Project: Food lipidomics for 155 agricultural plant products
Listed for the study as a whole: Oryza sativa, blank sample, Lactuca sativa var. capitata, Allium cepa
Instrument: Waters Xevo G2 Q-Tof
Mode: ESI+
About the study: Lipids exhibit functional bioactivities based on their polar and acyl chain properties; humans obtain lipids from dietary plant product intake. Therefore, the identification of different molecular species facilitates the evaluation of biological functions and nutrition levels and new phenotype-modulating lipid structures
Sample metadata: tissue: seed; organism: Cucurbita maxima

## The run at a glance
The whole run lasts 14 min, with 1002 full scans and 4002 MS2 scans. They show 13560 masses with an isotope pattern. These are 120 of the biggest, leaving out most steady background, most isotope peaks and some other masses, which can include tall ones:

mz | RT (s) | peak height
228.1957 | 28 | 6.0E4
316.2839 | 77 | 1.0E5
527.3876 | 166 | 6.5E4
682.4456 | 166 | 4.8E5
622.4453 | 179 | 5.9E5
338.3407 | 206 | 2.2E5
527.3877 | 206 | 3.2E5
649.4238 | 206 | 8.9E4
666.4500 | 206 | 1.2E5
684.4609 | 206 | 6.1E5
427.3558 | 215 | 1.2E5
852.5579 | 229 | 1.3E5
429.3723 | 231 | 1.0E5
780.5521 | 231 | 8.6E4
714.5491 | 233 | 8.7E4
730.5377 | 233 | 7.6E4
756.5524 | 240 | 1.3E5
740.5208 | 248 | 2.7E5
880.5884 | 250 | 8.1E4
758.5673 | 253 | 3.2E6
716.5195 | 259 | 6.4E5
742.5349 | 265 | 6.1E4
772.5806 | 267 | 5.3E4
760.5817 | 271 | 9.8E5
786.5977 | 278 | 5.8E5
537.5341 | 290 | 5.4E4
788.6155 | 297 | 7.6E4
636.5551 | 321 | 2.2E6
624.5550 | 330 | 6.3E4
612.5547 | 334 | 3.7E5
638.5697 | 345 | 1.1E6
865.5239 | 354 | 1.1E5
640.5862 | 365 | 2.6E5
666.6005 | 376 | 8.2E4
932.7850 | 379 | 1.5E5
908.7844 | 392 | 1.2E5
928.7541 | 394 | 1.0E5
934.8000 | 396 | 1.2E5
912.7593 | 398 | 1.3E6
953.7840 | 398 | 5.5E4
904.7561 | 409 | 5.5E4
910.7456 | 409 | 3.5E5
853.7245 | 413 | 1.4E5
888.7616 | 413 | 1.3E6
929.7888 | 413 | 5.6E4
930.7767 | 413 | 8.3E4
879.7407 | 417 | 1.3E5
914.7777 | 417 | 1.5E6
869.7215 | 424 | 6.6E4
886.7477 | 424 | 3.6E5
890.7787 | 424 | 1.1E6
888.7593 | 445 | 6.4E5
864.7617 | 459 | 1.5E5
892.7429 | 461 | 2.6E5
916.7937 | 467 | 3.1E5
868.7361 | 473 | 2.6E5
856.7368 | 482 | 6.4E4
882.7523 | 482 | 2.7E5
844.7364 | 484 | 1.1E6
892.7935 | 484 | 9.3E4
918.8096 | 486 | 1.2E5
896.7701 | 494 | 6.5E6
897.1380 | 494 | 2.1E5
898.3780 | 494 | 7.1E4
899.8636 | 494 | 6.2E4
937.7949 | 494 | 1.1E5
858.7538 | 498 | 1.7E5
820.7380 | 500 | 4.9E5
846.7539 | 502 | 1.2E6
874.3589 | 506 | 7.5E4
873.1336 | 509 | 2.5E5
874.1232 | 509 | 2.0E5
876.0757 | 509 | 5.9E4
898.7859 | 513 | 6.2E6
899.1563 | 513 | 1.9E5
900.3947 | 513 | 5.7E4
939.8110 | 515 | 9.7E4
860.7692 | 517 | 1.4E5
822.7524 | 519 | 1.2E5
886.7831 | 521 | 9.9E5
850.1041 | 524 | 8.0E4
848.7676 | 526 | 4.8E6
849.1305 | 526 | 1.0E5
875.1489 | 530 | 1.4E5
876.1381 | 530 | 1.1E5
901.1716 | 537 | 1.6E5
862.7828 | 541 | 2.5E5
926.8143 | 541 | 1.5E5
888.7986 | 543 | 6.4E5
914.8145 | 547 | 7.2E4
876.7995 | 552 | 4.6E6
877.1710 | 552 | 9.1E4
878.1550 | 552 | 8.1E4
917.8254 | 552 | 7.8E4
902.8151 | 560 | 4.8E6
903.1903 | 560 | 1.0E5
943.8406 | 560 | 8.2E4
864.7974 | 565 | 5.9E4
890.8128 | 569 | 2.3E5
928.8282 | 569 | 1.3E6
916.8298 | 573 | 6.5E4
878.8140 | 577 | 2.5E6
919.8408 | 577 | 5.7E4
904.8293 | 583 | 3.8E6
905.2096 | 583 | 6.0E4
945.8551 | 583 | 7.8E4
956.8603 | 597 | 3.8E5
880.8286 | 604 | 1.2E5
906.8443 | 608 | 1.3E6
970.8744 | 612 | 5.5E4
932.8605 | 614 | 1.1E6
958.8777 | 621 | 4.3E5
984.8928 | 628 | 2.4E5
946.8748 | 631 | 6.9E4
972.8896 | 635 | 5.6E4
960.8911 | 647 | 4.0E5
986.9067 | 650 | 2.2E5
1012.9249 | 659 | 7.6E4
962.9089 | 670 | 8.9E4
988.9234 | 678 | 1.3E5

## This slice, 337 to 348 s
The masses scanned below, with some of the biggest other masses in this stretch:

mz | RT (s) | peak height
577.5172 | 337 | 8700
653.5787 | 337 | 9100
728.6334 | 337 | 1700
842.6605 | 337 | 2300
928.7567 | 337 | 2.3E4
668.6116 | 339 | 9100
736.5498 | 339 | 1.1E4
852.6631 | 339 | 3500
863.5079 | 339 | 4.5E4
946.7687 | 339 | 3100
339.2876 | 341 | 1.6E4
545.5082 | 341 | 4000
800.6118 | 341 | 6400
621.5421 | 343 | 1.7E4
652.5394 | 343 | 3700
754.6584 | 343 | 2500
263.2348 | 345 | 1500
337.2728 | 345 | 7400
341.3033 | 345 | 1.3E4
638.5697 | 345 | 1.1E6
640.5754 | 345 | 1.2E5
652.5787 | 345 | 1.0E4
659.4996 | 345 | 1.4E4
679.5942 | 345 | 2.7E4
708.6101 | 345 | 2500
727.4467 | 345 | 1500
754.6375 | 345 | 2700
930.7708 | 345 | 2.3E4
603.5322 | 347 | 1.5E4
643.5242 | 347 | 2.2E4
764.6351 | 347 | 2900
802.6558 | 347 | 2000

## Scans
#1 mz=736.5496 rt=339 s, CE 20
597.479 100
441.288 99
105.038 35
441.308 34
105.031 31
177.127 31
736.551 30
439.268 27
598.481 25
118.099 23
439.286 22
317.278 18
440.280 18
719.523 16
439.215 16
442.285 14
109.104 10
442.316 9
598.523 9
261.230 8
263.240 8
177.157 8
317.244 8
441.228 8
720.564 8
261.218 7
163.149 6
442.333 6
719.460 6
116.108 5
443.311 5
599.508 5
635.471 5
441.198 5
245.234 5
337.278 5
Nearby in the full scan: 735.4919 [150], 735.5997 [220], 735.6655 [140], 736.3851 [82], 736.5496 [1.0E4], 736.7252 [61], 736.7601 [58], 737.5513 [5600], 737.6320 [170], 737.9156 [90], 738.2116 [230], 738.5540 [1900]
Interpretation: Neutral losses: NH3 to 719.523. Fragments with one fitting formula: 163.149 C12H19+, 118.099 C4H12N3O+, 116.108 C6H14NO+.

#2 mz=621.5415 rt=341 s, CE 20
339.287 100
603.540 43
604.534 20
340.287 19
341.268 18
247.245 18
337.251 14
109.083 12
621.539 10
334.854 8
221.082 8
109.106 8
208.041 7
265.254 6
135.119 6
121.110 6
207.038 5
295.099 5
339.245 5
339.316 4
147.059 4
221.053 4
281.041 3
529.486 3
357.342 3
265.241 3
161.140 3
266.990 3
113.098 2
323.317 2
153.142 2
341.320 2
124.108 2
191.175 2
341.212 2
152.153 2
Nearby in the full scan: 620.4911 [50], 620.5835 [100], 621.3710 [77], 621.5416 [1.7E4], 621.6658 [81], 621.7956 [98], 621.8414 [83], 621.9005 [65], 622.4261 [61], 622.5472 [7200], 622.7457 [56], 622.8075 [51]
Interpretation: Likely formula C39H72O5 ([M+H]+, ion C39H73O5+). Estimated probability 0.97. Class: Glycerolipids.
Peak assignments:
- 621.539 C39H73O5+ (precursor)
- 341.268 C20H37O4+
- 339.287 C21H39O3+
- 337.251 C24H33O+
- 265.254 C18H33O+

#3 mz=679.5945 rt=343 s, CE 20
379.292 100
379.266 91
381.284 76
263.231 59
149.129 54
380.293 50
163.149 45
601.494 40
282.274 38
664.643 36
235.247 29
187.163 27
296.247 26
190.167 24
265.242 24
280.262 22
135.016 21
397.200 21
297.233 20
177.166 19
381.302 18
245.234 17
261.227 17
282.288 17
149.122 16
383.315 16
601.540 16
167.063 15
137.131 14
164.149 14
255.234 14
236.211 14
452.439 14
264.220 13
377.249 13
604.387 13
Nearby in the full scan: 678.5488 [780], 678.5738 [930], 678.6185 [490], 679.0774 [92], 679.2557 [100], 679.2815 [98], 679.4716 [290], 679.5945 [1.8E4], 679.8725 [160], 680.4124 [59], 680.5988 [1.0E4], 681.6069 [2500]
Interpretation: The ion is C41H79N2O5+. This ion alone may not settle the call.

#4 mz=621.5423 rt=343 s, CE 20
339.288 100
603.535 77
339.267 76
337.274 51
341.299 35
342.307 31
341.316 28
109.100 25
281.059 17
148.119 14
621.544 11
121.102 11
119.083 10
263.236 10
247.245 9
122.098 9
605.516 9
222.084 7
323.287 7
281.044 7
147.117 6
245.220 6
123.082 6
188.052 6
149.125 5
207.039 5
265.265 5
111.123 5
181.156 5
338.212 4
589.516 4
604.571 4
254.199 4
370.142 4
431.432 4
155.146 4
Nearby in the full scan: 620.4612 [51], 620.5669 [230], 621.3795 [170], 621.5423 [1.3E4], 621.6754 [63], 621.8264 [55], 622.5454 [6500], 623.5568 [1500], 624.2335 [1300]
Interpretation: Likely formula C39H72O5 ([M+H]+, ion C39H73O5+). Estimated probability 0.79. Class: Glycerolipids.
Peak assignments:
- 621.544 C39H73O5+ (precursor)
- 605.516 C38H69O5+ loss of CH4
- 603.535 C39H71O4+ loss of H2O
- 589.516 C38H69O4+ loss of CH4O
- 339.288 C21H39O3+
- 339.267 C24H35O+
- 337.274 C21H37O3+
- 263.236 C18H31O+
- 147.117 C11H15+
- 123.082 C8H11O+
- 121.102 C9H13+

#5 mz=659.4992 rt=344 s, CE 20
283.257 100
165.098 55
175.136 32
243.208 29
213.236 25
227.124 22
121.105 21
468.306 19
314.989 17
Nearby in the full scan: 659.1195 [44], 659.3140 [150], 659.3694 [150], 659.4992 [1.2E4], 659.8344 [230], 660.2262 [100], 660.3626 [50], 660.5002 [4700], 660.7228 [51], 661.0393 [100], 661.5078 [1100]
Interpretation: Elutes with scan 2, and the two masses fit one molecule, C39H72O5, as [M+H]+ there and [M+K]+ here. That would make the ion C39H72KO5+.

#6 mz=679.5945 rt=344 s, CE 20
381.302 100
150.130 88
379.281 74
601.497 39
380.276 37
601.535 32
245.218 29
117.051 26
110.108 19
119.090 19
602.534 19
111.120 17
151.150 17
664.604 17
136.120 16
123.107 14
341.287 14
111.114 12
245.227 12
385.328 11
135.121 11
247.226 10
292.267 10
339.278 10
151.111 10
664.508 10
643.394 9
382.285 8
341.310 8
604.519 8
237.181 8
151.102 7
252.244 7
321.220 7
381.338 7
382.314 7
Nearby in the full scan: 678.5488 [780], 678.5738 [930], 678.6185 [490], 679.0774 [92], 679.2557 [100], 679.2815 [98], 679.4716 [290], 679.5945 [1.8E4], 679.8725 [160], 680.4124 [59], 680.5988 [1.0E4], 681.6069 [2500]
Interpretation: The ion is C41H79N2O5+. This ion alone may not settle the call.

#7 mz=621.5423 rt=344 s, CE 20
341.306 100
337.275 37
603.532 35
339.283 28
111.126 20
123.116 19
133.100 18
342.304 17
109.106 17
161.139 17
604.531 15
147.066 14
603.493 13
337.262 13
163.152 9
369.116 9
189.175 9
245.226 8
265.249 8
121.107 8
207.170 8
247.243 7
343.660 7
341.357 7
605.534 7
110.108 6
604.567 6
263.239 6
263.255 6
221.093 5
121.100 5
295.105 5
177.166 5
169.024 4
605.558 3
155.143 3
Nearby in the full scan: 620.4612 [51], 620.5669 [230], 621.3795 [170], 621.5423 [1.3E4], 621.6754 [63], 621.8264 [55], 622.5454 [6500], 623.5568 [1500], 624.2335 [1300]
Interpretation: Tentative composition C39H73O5+.
Peak assignments:
- 603.532 C39H71O4+ loss of H2O
- 341.306 C21H41O3+
- 337.275 C21H37O3+
- 263.239 C18H31O+
- 247.243 C18H31+
- 245.226 C18H29+
- 147.066 C6H11O4+
- 133.100 C10H13+
- 123.116 C9H15+

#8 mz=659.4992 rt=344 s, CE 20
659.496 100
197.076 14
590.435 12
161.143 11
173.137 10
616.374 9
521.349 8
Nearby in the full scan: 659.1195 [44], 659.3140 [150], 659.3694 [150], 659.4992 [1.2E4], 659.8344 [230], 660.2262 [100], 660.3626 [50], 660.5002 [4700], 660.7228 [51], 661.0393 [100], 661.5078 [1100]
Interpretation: Appears at about the same time as scan 2, and the two masses fit one molecule, C39H72O5, as [M+H]+ there and [M+K]+ here. So this ion is probably C39H72KO5+.

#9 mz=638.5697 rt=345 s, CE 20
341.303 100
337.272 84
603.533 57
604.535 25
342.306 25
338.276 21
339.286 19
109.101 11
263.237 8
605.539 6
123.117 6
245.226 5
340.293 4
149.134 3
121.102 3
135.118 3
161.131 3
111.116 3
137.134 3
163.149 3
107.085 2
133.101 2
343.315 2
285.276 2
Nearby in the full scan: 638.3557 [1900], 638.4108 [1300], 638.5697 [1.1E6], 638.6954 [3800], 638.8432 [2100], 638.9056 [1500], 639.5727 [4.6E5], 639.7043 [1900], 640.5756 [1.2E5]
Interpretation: Elutes with scan 2, and together they fit one molecule, C39H72O5, as [M+H]+ there and [M+NH4]+ here. Lipid: DG 18:0_18:2 (C39H72O5, [M+NH4]+).
Peak assignments:
- 603.533 C39H71O4+ loss of H2O + NH3
- 341.303 C21H41O3+
- 337.272 C21H37O3+
- 263.237 C18H31O+
- 245.226 C18H29+
- 123.117 C9H15+
- 109.101 C8H13+

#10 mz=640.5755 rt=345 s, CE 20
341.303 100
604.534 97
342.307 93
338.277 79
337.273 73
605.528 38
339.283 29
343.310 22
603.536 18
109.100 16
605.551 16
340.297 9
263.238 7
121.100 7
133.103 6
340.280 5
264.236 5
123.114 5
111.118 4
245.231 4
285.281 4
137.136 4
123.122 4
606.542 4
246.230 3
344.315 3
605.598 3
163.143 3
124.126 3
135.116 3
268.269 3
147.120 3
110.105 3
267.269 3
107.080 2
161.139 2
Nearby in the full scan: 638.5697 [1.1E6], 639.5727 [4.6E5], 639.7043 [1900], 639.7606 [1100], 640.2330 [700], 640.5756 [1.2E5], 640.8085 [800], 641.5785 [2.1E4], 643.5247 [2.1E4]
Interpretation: The ion is C39H76NO5+. Estimated probability 0.96. Class: Glycerolipids. What was isolated is the M+2 isotope of that ion.

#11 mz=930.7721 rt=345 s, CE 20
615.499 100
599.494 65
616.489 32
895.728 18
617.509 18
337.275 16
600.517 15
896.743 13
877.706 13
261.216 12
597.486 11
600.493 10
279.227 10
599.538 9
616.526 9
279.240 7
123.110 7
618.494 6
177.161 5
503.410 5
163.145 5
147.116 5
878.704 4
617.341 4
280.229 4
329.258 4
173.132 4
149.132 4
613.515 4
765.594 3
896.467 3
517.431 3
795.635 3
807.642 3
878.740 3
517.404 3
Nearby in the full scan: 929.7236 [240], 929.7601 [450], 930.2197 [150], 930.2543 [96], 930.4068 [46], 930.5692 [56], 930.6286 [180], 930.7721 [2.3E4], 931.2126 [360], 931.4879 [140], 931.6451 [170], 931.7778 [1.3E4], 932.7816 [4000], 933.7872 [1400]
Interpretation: The ion is C57H104NO8+. Estimated probability 0.96.
Peak assignments:
- 896.743 C57H100O7+•
- 618.494 C34H68NO8+
- 615.499 C39H67O5+
- 600.517 C35H70NO6+
- 599.538 C40H71O3+
- 599.494 C38H65NO4+•
- 597.486 C39H65O4+
- 503.410 C32H55O4+
- 337.275 C21H37O3+
- 147.116 C11H15+

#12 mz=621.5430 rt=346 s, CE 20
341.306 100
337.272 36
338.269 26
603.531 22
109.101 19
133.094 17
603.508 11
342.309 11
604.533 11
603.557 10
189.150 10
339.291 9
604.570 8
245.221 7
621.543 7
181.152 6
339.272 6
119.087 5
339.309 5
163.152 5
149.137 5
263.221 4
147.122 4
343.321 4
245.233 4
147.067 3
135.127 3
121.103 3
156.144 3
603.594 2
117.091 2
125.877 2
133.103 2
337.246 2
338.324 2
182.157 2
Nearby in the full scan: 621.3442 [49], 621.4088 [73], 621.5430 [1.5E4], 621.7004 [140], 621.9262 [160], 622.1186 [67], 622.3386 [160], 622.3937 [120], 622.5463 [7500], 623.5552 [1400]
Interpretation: Appears at about the same time as scan 9, and together they fit one molecule, C39H72O5, as [M+NH4]+ there and [M+H]+ here. So this ion is probably C39H73O5+.
Peak assignments:
- 621.543 C39H73O5+ (precursor)
- 603.531 C39H71O4+ loss of H2O
- 341.306 C21H41O3+
- 339.291 C21H39O3+
- 337.272 C21H37O3+
- 263.221 C14H31O4+
- 189.150 C10H21O3+
- 109.101 C8H13+

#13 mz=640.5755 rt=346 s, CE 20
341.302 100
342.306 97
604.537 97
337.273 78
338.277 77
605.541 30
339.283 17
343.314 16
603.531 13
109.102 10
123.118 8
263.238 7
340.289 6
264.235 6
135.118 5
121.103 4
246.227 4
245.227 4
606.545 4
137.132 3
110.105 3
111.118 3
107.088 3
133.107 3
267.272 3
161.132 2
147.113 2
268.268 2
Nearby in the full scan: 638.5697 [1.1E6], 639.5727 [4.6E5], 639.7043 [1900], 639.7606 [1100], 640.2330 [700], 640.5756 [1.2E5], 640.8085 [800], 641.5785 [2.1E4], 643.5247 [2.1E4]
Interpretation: The ion is C39H76NO5+. What was isolated is the M+2 isotope of that ion.

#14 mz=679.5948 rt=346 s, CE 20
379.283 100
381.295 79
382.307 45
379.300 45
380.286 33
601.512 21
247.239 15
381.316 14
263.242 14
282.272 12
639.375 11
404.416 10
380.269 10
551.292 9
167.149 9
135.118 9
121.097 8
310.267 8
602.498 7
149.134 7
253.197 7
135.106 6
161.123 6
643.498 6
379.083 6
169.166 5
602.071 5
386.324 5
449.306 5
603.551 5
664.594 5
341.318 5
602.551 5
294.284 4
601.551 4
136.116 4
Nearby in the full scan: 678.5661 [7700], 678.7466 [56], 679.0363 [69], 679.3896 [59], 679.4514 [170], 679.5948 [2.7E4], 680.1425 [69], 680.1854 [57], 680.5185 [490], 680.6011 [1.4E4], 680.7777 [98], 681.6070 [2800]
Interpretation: The ion is C41H79N2O5+. This ion alone may not settle the call.

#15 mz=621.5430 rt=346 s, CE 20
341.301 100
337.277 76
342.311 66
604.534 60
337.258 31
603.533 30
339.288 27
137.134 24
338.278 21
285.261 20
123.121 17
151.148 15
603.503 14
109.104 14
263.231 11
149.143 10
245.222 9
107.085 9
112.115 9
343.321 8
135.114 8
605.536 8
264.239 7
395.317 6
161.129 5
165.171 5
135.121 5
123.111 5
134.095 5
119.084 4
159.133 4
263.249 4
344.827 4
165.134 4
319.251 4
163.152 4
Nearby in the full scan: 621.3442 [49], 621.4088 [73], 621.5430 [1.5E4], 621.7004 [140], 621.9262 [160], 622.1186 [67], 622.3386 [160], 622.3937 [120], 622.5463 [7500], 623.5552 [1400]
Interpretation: Elutes with scan 9, and together they fit one molecule, C39H72O5, as [M+NH4]+ there and [M+H]+ here. That would make the ion C39H73O5+.

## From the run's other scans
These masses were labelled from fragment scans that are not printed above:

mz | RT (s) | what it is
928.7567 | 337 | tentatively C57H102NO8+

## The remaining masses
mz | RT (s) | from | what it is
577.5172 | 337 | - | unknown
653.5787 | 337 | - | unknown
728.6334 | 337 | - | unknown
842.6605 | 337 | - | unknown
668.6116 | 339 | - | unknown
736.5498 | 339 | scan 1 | unknown
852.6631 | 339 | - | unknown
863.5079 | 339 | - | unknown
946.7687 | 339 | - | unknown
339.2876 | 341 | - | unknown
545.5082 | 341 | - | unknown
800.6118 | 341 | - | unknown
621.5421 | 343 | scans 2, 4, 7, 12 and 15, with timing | probably [M+H]+ of the molecule that gives 638.5697 (DG 18:0_18:2)
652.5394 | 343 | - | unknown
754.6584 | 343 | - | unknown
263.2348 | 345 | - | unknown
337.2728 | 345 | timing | probably an in-source fragment of the molecule that gives 638.5697 (DG 18:0_18:2)
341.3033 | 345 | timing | probably an in-source fragment of the molecule that gives 638.5697 (DG 18:0_18:2)
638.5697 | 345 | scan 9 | DG 18:0_18:2, C39H72O5 [M+NH4]+
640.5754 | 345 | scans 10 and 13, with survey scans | probably an isotope peak of 638.5697
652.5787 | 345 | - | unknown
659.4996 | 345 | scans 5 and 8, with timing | probably [M+K]+ of the molecule that gives 638.5697 (DG 18:0_18:2)
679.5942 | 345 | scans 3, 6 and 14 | probably C41H79N2O5+
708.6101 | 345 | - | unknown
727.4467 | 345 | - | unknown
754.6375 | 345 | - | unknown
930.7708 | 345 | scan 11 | C57H104NO8+
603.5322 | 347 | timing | probably [M+H-H2O]+ of the molecule that gives 638.5697 (DG 18:0_18:2)
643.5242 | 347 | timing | probably [M+Na]+ of the molecule that gives 638.5697 (DG 18:0_18:2)
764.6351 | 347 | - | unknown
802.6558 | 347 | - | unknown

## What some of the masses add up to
- At 345 s, 7 masses probably come from one molecule, DG 18:0_18:2 (C39H72O5): 638.5697 [M+NH4]+, 621.5421 [M+H]+, 643.5242 [M+Na]+, 659.4996 [M+K]+, 603.5322 [M+H-H2O]+, 337.2728 fragment and 341.3033 fragment.